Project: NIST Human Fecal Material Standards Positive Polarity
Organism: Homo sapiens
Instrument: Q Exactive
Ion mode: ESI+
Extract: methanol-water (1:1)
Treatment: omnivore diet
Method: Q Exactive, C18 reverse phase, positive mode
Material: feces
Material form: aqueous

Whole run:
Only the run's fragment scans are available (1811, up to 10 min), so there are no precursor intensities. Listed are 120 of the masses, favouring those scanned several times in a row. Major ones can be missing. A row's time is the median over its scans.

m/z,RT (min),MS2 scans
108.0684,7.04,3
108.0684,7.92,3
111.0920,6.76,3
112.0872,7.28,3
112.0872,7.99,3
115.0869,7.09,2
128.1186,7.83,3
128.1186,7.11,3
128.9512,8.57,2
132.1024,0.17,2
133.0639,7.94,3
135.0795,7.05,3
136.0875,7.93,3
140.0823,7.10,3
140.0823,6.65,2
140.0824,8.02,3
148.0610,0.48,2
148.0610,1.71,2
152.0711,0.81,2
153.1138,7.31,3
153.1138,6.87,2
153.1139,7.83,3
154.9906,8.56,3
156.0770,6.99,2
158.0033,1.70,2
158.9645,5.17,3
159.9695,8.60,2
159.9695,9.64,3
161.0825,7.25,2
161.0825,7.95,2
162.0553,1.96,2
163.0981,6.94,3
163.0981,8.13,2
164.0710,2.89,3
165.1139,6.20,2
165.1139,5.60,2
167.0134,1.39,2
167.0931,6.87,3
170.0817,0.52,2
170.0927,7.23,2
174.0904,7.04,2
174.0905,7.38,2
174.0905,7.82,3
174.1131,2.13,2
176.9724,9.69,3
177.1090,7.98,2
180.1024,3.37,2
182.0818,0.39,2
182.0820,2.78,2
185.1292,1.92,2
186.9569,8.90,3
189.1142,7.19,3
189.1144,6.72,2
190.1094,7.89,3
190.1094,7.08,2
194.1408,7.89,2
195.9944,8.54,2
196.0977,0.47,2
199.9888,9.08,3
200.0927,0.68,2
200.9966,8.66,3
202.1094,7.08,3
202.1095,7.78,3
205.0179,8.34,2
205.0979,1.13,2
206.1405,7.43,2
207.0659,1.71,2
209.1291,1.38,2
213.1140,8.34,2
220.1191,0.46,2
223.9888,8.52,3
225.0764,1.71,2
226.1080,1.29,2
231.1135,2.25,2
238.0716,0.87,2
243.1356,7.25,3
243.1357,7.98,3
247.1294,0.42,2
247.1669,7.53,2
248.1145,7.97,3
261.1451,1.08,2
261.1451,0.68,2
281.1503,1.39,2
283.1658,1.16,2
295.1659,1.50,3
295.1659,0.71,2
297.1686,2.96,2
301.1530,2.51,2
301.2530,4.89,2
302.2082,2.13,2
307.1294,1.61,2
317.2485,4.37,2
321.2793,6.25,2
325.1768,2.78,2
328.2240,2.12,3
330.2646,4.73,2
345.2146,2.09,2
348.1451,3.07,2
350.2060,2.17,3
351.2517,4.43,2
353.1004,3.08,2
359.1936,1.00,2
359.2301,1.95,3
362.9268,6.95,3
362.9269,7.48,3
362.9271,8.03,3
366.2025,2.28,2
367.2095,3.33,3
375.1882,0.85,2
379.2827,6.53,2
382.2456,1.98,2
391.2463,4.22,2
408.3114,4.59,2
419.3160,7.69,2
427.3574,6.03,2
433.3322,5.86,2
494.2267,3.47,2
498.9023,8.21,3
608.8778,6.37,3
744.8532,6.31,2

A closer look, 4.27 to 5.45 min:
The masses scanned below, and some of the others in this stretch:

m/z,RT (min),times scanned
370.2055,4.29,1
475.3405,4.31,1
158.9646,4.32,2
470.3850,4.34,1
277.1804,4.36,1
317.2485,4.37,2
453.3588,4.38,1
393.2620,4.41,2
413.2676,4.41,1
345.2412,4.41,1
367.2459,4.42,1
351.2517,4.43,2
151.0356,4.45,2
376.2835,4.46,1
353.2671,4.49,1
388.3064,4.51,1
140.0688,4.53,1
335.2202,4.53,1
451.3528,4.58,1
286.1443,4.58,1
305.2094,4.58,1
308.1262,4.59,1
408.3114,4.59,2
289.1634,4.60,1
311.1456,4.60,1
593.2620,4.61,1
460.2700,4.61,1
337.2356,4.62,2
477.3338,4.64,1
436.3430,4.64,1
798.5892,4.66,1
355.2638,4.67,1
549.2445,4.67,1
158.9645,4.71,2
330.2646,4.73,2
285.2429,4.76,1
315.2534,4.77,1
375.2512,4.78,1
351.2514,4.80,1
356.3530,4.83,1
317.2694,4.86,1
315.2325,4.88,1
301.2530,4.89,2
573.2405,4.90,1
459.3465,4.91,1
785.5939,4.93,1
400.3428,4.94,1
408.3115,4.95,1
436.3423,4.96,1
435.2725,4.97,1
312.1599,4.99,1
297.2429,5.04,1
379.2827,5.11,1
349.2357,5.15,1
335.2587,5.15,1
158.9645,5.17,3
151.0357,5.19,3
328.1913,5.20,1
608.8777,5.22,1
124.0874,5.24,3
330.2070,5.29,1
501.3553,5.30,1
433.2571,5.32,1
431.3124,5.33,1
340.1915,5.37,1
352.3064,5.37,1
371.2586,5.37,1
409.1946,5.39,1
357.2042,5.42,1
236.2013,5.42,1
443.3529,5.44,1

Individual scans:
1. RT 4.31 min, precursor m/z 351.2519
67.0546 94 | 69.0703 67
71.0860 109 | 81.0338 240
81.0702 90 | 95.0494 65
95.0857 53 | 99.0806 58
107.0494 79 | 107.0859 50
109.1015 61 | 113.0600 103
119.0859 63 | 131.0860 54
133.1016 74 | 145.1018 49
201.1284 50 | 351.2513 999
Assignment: By mass alone: 145.1018 C11H13+, 133.1016 C10H13+, 131.0860 C10H11+, 119.0859 C9H11+, 113.0600 C6H9O2+, 109.1015 C8H13+, 107.0859 C8H11+, 107.0494 C7H7O+, 99.0806 C6H11O+, 95.0857 C7H11+, 95.0494 C6H7O+, 81.0702 C6H9+, 81.0338 C5H5O+, 71.0860 C5H11+, 69.0703 C5H9+, 67.0546 C5H7+.

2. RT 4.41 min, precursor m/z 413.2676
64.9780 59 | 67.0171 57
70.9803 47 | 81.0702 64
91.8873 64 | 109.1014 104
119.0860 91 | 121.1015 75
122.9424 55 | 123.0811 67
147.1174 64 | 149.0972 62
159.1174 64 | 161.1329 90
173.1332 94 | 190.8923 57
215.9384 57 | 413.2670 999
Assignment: Likely formula C24H38O4 ([M+Na]+, ion C24H38NaO4+). Confidence 0.70.
Possible structures for C24H38O4 [M+Na]+ (probability):
Apocholic acid, CC(CCC(=O)O)C1CCC2=C3CCC4CC(O)CCC4(C)C3CC(O)C21C (0.32)
something else (0.68)
Peak assignments:
67.0171 C4H3O+
81.0702 C6H9+
109.1014 C8H13+
119.0860 C9H11+
121.1015 C9H13+
123.0811 C8H11O+
147.1174 C11H15+
149.0972 C10H13O+
159.1174 C12H15+
161.1329 C12H17+
173.1332 C13H17+
413.2670 C24H38NaO4+ (precursor)

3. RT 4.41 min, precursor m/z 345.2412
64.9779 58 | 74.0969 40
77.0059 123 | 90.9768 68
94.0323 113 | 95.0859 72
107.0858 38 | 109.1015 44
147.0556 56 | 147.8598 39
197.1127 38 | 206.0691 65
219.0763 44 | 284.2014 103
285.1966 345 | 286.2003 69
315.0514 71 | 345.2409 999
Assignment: By mass alone: 109.1015 C8H13+, 107.0858 C8H11+, 95.0859 C7H11+, 74.0969 C4H12N+.

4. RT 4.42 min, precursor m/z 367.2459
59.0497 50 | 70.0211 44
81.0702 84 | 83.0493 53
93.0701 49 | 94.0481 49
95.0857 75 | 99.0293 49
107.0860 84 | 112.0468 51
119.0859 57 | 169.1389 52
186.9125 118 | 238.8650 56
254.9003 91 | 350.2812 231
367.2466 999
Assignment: Best ion formula, uncertain: C19H36NaO5+. Another ion of the same compound would help confirm this.

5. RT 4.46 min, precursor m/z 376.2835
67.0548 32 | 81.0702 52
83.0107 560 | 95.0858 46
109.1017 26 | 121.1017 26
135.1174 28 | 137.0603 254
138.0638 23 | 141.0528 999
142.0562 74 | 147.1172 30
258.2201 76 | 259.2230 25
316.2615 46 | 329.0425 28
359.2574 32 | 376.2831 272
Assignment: Likely formula C21H39NO3 ([M+Na]+, ion C21H39NNaO3+). Another ion of the same compound would help confirm this. Confidence 0.84.
Peak assignments:
81.0702 C6H9+
83.0107 C2H4NaO2+
95.0858 C7H11+
137.0603 C8H9O2+
141.0528 C5H10NaO3+
258.2201 C16H29NNa+
316.2615 C19H35NNaO+ (C2H4O2 lost)
376.2831 C21H39NNaO3+ (precursor)

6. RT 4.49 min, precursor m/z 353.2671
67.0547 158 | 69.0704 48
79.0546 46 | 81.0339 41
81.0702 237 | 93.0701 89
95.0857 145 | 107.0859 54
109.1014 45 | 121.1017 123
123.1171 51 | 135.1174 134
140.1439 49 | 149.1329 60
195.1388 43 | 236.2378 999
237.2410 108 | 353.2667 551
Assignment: By mass alone: 149.1329 C11H17+, 135.1174 C10H15+, 123.1171 C9H15+, 121.1017 C9H13+, 107.0859 C8H11+, 95.0857 C7H11+, 93.0701 C7H9+, 81.0702 C6H9+, 67.0547 C5H7+.

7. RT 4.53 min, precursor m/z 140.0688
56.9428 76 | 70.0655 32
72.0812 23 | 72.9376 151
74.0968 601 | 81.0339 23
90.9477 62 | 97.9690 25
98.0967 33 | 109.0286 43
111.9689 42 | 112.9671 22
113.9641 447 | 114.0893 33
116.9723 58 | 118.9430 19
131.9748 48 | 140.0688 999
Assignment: Likely inorganic or metal-containing ion. A better scan would help confirm this. Confidence 0.78.

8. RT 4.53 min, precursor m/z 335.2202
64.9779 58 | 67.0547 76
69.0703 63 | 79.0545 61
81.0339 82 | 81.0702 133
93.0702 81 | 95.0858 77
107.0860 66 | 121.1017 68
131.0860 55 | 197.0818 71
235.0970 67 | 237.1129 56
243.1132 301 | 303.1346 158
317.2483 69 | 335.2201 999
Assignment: Likely formula C18H32O4 ([M+Na]+, ion C18H32NaO4+). Confidence 0.82.
Peak assignments:
67.0547 C5H7+
69.0703 C5H9+
79.0545 C6H7+
81.0339 C5H5O+
81.0702 C6H9+
93.0702 C7H9+
95.0858 C7H11+
107.0860 C8H11+
121.1017 C9H13+
131.0860 C10H11+
335.2201 C18H32NaO4+ (precursor)

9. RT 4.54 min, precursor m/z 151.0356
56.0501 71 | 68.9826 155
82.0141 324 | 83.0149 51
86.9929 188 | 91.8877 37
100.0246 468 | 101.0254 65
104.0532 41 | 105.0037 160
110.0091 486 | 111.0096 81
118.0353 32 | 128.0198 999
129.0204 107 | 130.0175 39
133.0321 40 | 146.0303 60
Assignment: Probably not a sample metabolite as such: magnesium adduct ion, MgC5H7N2O2+. Confidence 0.79.

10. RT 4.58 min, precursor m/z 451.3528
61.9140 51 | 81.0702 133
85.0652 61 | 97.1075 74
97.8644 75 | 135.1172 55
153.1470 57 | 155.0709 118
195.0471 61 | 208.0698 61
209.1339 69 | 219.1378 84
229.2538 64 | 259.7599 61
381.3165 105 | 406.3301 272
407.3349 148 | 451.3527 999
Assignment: Best ion formula, uncertain: C24H48N2NaO4+. A better scan would help confirm this. Confidence 0.79.
Peak assignments:
81.0702 C6H9+
85.0652 C5H9O+
135.1172 C10H15+
155.0709 C8H11O3+
209.1339 C16H17+
219.1378 C14H19O2+
229.2538 C15H33O+
406.3301 C23H45NNaO3+ (CH3NO lost)
451.3527 C24H48N2NaO4+ (precursor)

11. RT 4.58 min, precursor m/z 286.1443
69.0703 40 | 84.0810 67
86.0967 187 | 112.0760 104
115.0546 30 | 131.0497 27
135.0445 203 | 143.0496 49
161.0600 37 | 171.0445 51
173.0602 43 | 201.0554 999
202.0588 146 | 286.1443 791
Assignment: [M+H]+ of Piperine (C17H19NO3); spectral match. O=C(C=CC=Cc1ccc2c(c1)OCO2)N1CCCCC1.
Peak assignments:
69.0703 C5H9+
84.0810 C5H10N+ tetrahydropyridinium (piperidine type)
86.0967 C5H12N+ (*N1CCCCC1)
112.0760 C6H10NO+ (*C(=O)N1CCCCC1)
115.0546 C9H7+
135.0445 C8H7O2+
143.0496 C10H7O+
171.0445 C11H7O2+
173.0602 C11H9O2+ (*C=CC=Cc1ccc2c(c1)OCO2)
201.0554 C12H9O3+ (*C(=O)C=CC=Cc1ccc2c(c1)OCO2)
286.1443 C17H20NO3+ (precursor)

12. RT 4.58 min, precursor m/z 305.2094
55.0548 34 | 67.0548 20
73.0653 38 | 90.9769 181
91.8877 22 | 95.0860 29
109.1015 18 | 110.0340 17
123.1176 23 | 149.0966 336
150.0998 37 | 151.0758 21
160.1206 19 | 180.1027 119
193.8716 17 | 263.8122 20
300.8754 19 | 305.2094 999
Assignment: By mass alone: 123.1176 C9H15+, 109.1015 C8H13+, 95.0860 C7H11+, 73.0653 C4H9O+, 67.0548 C5H7+, 55.0548 C4H7+.

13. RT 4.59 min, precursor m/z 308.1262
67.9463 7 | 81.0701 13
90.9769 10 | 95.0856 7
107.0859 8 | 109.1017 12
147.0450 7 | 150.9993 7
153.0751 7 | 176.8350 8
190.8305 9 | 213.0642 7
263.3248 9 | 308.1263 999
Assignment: Appears at about the same time as scan 11, and together they fit one molecule, C17H19NO3, as [M+H]+ there and [M+Na]+ here. The ion is then C17H19NNaO3+.

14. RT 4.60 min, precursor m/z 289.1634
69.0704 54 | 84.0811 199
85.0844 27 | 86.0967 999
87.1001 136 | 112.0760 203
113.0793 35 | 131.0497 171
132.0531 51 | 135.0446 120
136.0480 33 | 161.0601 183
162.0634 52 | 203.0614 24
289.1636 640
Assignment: Tentatively Piperanine, O=C(C=CCCc1ccc2c(c1)OCO2)N1CCCCC1 or a related isomer (C17H21NO3, [M+H]+). Confidence 0.51. Likely class: Benzodioxoles. The selected precursor is its M+1 isotope peak.

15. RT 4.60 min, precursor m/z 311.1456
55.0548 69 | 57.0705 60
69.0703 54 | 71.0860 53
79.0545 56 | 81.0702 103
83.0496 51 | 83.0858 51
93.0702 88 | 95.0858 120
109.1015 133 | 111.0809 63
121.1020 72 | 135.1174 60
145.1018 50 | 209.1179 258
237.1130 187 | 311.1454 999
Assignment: By mass alone: 145.1018 C11H13+, 135.1174 C10H15+, 121.1020 C9H13+, 111.0809 C7H11O+, 109.1015 C8H13+, 95.0858 C7H11+, 93.0702 C7H9+, 83.0858 C6H11+, 83.0496 C5H7O+, 81.0702 C6H9+, 79.0545 C6H7+, 71.0860 C5H11+, 69.0703 C5H9+, 57.0705 C4H9+, 55.0548 C4H7+.

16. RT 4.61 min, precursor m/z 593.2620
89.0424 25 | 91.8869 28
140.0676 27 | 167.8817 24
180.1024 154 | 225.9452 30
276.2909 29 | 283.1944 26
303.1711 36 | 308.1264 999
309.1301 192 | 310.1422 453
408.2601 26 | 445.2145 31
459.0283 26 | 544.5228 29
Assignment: Comes out with scan 11, and the two masses fit one molecule, C17H19NO3, as [M+H]+ there and [2M+Na]+ here. That would make the ion C34H38N2NaO6+.
Peak assignments:
180.1024 C10H14NO2+
308.1264 C17H19NNaO3+
310.1422 C17H21NNaO3+

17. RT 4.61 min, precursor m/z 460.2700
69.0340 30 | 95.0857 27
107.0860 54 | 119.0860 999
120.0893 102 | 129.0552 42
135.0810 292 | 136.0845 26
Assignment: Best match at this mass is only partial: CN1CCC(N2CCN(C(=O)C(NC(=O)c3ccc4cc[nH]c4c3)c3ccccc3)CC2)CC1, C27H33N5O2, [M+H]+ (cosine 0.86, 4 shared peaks). Formula candidates: C26H38NO6+, score 0.79. If C26H38NO6+: fragment formulas: 135.0810 C9H11O+, 129.0552 C6H9O3+, 119.0860 C9H11+, 107.0860 C8H11+.

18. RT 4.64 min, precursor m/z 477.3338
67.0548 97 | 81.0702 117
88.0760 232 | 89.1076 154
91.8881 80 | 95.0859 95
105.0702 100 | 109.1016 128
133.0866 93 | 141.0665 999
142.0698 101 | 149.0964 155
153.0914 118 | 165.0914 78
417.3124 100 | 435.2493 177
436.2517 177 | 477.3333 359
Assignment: Formula candidates: C27H45N2O5+, score 0.52. If C27H45N2O5+: fragments: 417.3124 C25H41N2O3+, 165.0914 C10H13O2+, 153.0914 C9H13O2+, 149.0964 C10H13O+, 141.0665 C6H9N2O2+, 109.1016 C8H13+, 105.0702 C8H9+, 95.0859 C7H11+, 89.1076 C4H13N2+, 88.0760 C4H10NO+, 81.0702 C6H9+, 67.0548 C5H7+. Losses from the precursor: C2H4O2 to 417.3124.

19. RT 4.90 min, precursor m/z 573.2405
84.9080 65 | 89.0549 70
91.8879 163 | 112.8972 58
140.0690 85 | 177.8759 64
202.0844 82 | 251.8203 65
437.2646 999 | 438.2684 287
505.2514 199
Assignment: Formula candidates: C31H38N2NaO5S+, score 0.14.

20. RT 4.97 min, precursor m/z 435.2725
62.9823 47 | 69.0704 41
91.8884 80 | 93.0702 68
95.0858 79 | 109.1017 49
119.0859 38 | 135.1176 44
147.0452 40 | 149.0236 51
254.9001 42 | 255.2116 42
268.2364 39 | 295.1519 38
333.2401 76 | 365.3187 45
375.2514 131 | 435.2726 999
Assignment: Best ion formula, uncertain: C23H40NaO6+. Confidence 0.65.
Peak assignments:
69.0704 C5H9+
93.0702 C7H9+
95.0858 C7H11+
109.1017 C8H13+
119.0859 C9H11+
135.1176 C10H15+
147.0452 C9H7O2+
149.0236 C8H5O3+
295.1519 C14H24NaO5+
333.2401 C19H34NaO3+
375.2514 C21H36NaO4+ (C2H4O2 lost)
435.2726 C23H40NaO6+ (precursor)

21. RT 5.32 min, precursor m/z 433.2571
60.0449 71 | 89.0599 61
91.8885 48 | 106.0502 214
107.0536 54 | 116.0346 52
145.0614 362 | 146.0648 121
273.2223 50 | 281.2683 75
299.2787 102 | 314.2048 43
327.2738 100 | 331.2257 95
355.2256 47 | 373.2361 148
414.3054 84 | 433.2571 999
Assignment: Best ion formula, uncertain: C23H38NaO6+. A better scan would help confirm this.

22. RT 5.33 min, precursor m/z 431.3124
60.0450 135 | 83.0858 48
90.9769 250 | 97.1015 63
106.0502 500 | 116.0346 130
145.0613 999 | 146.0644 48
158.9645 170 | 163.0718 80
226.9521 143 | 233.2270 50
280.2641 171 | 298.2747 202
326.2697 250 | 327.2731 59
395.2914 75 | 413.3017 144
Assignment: Likely formula C22H42N2O6 ([M+H]+, ion C22H43N2O6+). Confidence 0.99. Likely class: Carboxylic acids and derivatives.
Peak assignments:
60.0450 C2H6NO+
83.0858 C6H11+
97.1015 C7H13+
106.0502 C3H8NO3+
116.0346 C4H6NO3+
145.0613 C5H9N2O3+
163.0718 C5H11N2O4+
233.2270 C17H29+
280.2641 C18H34NO+
298.2747 C18H36NO2+
326.2697 C19H36NO3+
395.2914 C22H39N2O4+ (2 H2O lost)
413.3017 C22H41N2O5+ (H2O lost)

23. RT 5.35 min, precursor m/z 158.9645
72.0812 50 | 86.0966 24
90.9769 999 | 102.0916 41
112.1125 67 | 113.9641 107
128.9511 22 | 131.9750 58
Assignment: Likely salt cluster ion. A better scan would help confirm this. Confidence 0.78.

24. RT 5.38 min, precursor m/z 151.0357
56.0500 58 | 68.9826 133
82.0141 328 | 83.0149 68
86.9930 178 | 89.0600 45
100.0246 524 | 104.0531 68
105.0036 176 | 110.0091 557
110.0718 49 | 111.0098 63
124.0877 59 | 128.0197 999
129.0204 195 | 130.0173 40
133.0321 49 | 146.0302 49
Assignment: Probably not a sample metabolite as such: magnesium adduct ion, MgC5H7N2O2+. Confidence 0.79.

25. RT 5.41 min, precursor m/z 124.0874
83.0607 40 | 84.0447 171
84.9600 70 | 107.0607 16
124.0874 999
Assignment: Best ion formula, uncertain: C6H10N3+.

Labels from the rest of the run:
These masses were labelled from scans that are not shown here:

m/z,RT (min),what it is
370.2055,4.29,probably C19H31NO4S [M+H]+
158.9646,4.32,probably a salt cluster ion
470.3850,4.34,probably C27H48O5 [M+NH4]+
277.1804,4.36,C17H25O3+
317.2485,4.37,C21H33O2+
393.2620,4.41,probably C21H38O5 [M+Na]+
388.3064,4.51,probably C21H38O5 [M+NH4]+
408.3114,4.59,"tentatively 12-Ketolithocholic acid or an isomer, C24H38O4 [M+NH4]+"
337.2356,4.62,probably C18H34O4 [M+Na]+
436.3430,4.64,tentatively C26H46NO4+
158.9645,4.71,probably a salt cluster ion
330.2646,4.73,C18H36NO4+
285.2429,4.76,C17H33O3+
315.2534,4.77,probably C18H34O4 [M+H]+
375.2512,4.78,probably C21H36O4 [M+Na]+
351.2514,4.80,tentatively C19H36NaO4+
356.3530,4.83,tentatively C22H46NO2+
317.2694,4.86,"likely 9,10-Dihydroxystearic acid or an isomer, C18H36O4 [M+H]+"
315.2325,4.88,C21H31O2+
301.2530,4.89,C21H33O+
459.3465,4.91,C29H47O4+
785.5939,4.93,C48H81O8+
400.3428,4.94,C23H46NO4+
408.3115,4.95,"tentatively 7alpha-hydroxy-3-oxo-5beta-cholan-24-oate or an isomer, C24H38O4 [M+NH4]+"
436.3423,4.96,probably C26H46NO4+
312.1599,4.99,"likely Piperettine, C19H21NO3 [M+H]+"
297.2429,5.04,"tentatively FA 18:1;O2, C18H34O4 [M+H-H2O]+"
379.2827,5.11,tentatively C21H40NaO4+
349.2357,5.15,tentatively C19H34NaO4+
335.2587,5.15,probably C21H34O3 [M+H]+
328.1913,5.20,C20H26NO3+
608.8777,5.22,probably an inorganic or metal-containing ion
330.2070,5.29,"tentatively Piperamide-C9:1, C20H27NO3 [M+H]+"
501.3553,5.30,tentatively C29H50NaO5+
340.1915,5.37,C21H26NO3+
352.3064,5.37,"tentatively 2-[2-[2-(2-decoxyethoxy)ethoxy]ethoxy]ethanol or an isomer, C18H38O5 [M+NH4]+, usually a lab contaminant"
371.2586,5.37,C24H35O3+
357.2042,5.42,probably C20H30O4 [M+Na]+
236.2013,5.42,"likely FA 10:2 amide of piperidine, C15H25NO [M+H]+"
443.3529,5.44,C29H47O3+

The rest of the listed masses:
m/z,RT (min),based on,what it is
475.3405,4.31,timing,probably [M+Na]+ of the molecule that gives 470.3850 (C27H48O5)
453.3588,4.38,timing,probably [M+H]+ of the molecule that gives 470.3850 (C27H48O5)
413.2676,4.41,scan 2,probably C24H38O4 [M+Na]+
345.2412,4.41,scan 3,unknown
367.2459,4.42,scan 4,tentatively C19H36NaO5+
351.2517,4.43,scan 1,unknown
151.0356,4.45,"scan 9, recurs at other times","probably a magnesium adduct ion (perhaps background, or a peak's tail)"
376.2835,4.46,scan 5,probably C21H39NO3 [M+Na]+
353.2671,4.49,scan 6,unknown
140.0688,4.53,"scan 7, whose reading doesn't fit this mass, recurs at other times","unknown (perhaps background, or a peak's tail)"
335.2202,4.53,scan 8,probably C18H32O4 [M+Na]+
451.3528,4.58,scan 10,tentatively C24H48N2NaO4+
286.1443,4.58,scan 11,"putatively Piperine, C17H19NO3 [M+H]+"
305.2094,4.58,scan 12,unknown
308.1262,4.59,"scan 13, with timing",probably [M+Na]+ of the molecule that gives 286.1443 (putatively Piperine)
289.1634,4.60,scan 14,perhaps an isotope peak of C17H22NO3+
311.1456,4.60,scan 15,unknown
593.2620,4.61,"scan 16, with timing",probably [2M+Na]+ of the molecule that gives 286.1443 (putatively Piperine)
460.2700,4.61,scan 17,unknown
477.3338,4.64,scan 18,unknown
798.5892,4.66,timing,probably [2M+NH4]+ of the molecule that gives 408.3114 (tentatively 12-Ketolithocholic acid or an isomer)
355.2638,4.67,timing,probably [M+H-2H2O]+ of the molecule that gives 408.3114 (tentatively 12-Ketolithocholic acid or an isomer)
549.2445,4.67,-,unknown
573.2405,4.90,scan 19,unknown
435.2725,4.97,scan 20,tentatively C23H40NaO6+
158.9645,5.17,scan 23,probably a salt cluster ion
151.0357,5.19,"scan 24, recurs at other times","probably a magnesium adduct ion (perhaps background, or a peak's tail)"
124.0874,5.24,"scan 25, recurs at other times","tentatively C6H10N3+ (perhaps background, or a peak's tail)"
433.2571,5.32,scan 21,tentatively C23H38NaO6+
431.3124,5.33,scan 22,probably C22H42N2O6 [M+H]+
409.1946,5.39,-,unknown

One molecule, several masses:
- At 4.34 min, 3 masses probably come from one molecule, C27H48O5: 470.3850 [M+NH4]+, 453.3588 [M+H]+ and 475.3405 [M+Na]+.
- At 4.58 min, 3 masses probably come from one molecule, putatively Piperine (C17H19NO3): 286.1443 [M+H]+, 308.1262 [M+Na]+ and 593.2620 [2M+Na]+.
- At 4.59 min, 3 masses probably come from one molecule, tentatively 12-Ketolithocholic acid or an isomer (C24H38O4): 408.3114 [M+NH4]+, 355.2638 [M+H-2H2O]+ and 798.5892 [2M+NH4]+.